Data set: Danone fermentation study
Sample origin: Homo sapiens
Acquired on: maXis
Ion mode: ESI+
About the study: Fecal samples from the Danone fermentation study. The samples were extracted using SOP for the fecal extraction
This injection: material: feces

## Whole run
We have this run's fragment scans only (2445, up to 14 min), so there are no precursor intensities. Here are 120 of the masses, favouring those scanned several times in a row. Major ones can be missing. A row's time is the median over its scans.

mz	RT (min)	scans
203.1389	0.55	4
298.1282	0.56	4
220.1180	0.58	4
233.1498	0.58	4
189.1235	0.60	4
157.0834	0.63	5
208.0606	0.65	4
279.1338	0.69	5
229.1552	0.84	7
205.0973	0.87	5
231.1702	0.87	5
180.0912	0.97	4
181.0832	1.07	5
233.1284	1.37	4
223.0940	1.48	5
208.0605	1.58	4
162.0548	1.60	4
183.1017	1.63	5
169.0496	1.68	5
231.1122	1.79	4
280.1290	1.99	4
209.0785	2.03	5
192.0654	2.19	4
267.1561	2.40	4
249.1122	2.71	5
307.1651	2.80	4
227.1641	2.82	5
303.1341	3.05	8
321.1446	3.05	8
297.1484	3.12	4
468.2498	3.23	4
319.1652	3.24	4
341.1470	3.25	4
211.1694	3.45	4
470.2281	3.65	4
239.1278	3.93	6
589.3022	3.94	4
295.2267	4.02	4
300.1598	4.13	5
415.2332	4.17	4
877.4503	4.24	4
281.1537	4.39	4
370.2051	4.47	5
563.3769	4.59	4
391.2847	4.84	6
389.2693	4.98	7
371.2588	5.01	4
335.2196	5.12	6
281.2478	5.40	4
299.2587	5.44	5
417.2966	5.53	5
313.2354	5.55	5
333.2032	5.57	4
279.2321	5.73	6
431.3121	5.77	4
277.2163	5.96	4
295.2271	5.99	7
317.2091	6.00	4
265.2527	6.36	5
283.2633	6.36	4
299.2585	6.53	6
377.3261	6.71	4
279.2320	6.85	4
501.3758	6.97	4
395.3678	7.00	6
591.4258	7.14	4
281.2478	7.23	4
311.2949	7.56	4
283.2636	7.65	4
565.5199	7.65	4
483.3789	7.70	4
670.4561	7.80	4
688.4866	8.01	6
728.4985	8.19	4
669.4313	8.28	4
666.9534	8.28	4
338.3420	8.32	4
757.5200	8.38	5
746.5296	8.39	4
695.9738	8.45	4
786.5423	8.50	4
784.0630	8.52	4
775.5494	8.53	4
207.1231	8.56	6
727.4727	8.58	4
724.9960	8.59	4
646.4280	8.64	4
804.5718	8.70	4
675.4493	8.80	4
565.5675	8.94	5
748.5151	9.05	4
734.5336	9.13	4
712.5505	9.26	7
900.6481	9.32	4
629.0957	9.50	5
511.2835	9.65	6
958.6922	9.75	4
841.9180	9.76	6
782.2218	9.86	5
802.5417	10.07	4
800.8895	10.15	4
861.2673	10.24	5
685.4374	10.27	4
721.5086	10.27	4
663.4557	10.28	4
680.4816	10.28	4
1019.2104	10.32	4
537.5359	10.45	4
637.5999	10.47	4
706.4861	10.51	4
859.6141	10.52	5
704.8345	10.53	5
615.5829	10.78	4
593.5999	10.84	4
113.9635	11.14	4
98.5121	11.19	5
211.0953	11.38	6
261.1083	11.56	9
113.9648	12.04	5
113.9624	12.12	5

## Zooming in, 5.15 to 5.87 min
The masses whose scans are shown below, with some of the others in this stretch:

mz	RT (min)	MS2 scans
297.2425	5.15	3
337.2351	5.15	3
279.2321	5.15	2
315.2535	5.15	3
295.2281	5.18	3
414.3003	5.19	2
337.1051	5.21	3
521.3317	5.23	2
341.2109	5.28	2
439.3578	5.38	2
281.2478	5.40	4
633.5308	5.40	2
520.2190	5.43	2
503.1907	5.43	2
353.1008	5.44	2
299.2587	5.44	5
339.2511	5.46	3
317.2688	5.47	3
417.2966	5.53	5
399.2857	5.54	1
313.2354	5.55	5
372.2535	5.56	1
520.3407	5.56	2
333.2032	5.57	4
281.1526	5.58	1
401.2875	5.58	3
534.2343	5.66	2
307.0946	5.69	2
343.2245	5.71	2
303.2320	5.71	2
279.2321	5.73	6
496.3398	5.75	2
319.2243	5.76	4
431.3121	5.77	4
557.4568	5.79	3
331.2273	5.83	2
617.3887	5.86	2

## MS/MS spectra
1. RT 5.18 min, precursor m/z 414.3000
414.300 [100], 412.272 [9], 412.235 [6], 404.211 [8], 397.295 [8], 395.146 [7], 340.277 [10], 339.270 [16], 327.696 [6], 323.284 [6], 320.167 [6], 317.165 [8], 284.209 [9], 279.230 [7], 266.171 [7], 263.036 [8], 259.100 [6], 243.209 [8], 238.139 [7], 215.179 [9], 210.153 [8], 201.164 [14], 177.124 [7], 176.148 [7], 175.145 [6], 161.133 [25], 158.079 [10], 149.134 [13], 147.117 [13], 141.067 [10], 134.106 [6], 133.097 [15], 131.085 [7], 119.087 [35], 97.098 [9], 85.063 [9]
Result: Composition C26H40NO3+; not identified further.

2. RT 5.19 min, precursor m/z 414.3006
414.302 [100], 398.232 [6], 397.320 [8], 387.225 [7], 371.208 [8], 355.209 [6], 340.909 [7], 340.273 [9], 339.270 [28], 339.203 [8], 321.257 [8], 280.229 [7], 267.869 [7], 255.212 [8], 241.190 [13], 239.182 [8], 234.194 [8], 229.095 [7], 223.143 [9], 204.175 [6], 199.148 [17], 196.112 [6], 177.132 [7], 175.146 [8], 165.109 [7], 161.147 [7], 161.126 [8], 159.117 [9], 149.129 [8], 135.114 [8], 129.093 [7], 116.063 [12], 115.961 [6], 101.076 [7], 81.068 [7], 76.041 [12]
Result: Ion formula probably C26H40NO3+.

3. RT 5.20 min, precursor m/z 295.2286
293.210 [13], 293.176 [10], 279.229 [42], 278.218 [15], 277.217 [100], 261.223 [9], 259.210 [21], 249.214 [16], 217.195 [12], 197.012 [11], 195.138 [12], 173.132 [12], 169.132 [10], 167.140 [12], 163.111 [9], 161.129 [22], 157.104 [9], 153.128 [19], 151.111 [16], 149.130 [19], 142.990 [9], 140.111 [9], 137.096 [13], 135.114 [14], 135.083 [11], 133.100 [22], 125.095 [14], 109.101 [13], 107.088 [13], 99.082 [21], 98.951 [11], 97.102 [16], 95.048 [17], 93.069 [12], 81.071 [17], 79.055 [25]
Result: Neutral losses: H2O to 277.217. By mass alone: 153.128 C10H17O+, 137.096 C9H13O+, 109.101 C8H13+, 93.069 C7H9+.

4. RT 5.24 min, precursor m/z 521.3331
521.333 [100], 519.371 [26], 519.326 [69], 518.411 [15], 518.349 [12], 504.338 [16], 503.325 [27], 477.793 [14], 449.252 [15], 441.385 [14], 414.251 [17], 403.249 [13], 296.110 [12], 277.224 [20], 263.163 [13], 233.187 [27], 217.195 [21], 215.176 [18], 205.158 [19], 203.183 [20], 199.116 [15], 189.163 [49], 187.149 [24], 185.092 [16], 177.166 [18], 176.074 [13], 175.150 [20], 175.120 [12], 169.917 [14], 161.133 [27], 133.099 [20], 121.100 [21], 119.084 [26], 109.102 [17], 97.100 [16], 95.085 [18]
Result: Ion formula probably C27H45N4O6+.

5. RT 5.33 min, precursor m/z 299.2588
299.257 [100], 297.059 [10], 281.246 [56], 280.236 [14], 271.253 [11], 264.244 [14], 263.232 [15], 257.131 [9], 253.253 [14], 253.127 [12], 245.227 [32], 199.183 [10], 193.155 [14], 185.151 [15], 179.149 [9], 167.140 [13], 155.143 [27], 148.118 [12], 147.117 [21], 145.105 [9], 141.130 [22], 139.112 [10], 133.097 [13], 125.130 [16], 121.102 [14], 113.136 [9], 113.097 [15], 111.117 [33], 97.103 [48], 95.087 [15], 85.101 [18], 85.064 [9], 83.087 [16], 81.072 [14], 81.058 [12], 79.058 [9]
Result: Composition C18H35O3+; not identified further.

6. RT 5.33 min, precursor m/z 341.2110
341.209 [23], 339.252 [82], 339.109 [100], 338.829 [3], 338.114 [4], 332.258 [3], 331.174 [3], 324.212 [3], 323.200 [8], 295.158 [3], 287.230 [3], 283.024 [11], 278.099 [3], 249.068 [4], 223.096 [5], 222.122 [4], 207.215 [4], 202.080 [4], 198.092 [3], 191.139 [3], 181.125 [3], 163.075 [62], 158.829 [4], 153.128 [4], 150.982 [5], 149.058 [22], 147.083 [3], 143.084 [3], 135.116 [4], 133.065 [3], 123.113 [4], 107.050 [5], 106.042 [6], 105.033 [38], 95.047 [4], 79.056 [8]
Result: Ion formula probably C22H29O3+.

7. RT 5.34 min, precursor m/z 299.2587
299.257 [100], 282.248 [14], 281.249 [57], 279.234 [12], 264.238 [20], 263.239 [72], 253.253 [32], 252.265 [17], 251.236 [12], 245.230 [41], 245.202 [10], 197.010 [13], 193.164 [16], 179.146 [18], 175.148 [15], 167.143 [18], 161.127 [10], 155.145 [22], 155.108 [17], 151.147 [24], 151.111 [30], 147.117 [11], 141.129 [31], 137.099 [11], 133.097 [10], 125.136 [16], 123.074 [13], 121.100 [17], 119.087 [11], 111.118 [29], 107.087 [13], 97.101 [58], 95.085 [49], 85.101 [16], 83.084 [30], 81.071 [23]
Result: Composition C18H35O3+; not identified further. This scan alone may not settle the call.

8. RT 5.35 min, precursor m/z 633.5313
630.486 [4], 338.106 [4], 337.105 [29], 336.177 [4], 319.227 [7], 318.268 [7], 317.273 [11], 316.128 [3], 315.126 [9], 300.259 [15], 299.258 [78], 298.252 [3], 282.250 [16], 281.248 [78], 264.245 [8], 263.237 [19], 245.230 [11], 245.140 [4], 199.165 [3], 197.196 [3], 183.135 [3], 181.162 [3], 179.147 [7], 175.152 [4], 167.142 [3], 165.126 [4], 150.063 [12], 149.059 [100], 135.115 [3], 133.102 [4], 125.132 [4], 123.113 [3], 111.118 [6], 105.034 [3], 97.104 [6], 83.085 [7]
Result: Ion formula probably C36H73O8+. Estimated probability 0.67.
Annotated peaks: 83.085: C6H11+ | 111.118: C8H15+ | 149.059: C9H9O2+ | 263.237: C18H31O+ | 281.248: C18H33O2+ | 299.258: C18H35O3+ | 319.227: C20H31O3+

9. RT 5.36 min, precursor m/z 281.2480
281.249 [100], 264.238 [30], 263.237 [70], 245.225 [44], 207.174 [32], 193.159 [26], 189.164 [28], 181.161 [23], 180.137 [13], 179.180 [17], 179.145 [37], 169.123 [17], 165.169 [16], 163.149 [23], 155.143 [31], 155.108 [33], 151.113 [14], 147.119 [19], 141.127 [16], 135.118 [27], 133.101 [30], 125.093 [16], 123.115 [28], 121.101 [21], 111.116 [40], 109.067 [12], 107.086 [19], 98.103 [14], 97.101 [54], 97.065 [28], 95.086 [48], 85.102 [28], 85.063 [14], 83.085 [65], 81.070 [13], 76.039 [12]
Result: Composition C18H33O2+; not identified further. This scan alone may not settle the call. Estimated probability 0.98.
Annotated peaks: 81.070: C6H9+ | 83.085: C6H11+ | 85.102: C6H13+ | 95.086: C7H11+ | 97.065: C6H9O+ | 97.101: C7H13+ | 107.086: C8H11+ | 111.116: C8H15+ | 121.101: C9H13+ | 133.101: C10H13+ | 135.118: C10H15+ | 141.127: C9H17O+ | 155.143: C10H19O+ | 163.149: C12H19+ | 169.123: C10H17O2+ | 179.180: C13H23+ | 193.159: C13H21O+ | 207.174: C14H23O+ | 263.237: C18H31O+ | 281.249: C18H33O2+ precursor

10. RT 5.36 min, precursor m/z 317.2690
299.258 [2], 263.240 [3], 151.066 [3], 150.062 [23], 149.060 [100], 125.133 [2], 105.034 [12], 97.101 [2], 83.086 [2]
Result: C18H37O4+; most likely C18H36O4 as [M+H]+. No structure assigned.

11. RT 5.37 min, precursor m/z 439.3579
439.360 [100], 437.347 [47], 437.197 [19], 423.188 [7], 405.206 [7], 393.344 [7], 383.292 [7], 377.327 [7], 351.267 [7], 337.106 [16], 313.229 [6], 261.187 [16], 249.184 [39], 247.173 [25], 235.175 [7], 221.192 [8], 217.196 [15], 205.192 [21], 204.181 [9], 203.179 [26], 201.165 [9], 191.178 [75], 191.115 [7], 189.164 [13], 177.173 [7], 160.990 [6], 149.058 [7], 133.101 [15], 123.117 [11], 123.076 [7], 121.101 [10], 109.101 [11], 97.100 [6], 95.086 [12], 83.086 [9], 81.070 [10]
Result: Composition C30H47O2+; not identified further.

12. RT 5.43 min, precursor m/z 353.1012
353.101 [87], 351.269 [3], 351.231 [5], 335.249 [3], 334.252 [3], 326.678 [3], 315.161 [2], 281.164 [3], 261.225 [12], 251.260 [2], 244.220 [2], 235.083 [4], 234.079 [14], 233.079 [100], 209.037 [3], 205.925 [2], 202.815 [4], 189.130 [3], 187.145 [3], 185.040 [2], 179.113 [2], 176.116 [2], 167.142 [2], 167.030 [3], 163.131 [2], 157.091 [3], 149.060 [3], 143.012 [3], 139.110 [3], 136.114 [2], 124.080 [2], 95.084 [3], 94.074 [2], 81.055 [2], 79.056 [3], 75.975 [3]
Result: C18H18NaO6+; most likely C18H18O6 as [M+Na]+. No structure assigned. This scan alone may not settle the call. Estimated probability 0.80.
Annotated peaks: 233.079: C11H14NaO4+ | 353.101: C18H18NaO6+ precursor
Chance of each structure for C18H18O6 [M+Na]+: 16% O=C(OCCOCCOC(=O)c1ccccc1O)c1ccccc1 (in silico) | 84% not listed

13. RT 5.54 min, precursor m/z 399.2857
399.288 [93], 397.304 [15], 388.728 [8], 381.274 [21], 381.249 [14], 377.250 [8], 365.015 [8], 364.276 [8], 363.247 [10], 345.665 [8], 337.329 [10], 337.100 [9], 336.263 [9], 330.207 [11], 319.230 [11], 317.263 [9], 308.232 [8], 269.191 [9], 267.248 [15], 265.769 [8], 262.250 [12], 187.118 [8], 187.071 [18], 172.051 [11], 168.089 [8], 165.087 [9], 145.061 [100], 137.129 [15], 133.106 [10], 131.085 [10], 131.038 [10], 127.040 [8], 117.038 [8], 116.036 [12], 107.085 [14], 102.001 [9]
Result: Ion formula probably C21H39N2O5+. Estimated probability 0.57.
Annotated peaks: 107.085: C8H11+ | 116.036: C7H4N2+• | 131.085: C10H11+ | 145.061: C5H9N2O3+ | 165.087: C5H13N2O4+ | 172.051: C11H8O2+• | 187.071: C7H11N2O4+ | 269.191: C19H25O+ | 381.249: C21H35NO5+• | 381.274: C21H37N2O4+ | 399.288: C21H39N2O5+ precursor

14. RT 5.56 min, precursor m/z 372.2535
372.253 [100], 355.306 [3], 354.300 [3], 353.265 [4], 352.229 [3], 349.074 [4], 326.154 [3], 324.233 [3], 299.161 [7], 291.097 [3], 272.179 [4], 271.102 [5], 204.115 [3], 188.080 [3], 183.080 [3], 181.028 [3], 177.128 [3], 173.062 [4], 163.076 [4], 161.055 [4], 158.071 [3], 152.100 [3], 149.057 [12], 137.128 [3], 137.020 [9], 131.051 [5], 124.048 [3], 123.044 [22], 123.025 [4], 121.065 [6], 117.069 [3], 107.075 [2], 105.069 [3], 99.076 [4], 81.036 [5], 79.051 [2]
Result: Composition C23H34NO3+; not identified further.

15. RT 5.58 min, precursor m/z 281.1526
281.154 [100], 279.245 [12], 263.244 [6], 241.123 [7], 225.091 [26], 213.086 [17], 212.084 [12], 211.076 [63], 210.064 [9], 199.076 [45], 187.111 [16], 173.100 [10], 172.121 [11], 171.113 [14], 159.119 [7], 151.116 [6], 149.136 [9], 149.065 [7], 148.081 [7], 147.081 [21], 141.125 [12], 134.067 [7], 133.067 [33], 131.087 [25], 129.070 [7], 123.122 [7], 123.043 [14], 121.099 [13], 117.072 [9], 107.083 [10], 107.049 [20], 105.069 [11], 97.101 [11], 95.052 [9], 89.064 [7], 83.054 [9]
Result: Ion formula probably C19H21O2+. This scan alone may not settle the call.

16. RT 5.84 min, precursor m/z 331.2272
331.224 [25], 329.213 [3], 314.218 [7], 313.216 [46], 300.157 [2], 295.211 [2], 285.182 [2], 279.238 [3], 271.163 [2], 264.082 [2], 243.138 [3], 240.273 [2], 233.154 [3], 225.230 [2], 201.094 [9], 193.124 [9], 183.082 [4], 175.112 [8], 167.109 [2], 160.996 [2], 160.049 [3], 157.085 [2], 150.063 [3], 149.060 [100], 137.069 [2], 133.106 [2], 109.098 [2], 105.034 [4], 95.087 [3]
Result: Composition C21H31O3+; not identified further. This scan alone may not settle the call. Estimated probability 0.97.
Annotated peaks: 149.060: C9H9O2+ | 175.112: C12H15O+ | 313.216: C21H29O2+ | 331.224: C21H31O3+ precursor

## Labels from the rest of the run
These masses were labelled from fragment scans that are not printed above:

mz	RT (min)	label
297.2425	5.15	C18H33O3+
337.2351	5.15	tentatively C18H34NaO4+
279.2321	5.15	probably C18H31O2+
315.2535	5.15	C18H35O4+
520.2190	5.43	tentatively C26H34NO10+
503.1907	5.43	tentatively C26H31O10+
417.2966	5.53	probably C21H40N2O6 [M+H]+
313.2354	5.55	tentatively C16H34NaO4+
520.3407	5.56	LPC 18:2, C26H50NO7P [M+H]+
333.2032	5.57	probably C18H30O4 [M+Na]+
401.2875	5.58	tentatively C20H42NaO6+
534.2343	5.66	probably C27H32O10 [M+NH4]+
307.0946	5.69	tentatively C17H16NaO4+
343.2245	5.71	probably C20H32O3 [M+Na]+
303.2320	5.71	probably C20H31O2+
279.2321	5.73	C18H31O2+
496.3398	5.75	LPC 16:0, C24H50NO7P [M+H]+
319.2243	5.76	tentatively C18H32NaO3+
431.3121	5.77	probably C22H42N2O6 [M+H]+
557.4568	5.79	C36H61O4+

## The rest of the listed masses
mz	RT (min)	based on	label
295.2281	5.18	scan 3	unassigned
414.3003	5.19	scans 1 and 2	probably C26H40NO3+
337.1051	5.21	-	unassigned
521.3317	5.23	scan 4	tentatively C27H45N4O6+
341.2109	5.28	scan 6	tentatively C22H29O3+
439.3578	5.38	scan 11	probably C30H47O2+
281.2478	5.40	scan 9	probably C18H33O2+
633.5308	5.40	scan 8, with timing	probably [2M+H]+ of the molecule that gives 317.2688 (C18H36O4)
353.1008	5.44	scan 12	probably C18H18O6 [M+Na]+
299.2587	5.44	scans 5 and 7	probably C18H35O3+
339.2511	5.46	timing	probably [M+Na]+ of the molecule that gives 317.2688 (C18H36O4)
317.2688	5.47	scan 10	probably C18H36O4 [M+H]+
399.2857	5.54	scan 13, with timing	probably [M+H-H2O]+ of the molecule that gives 417.2966 (C21H40N2O6)
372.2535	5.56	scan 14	probably C23H34NO3+
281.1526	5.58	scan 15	tentatively C19H21O2+
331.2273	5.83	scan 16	probably C21H31O3+
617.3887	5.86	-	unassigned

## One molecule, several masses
- At 5.47 min, 3 masses probably come from one molecule, C18H36O4: 317.2688 [M+H]+, 339.2511 [M+Na]+ and 633.5308 [2M+H]+.
- At 5.53 min, 2 masses probably come from one molecule, C21H40N2O6: 417.2966 [M+H]+ and 399.2857 [M+H-H2O]+.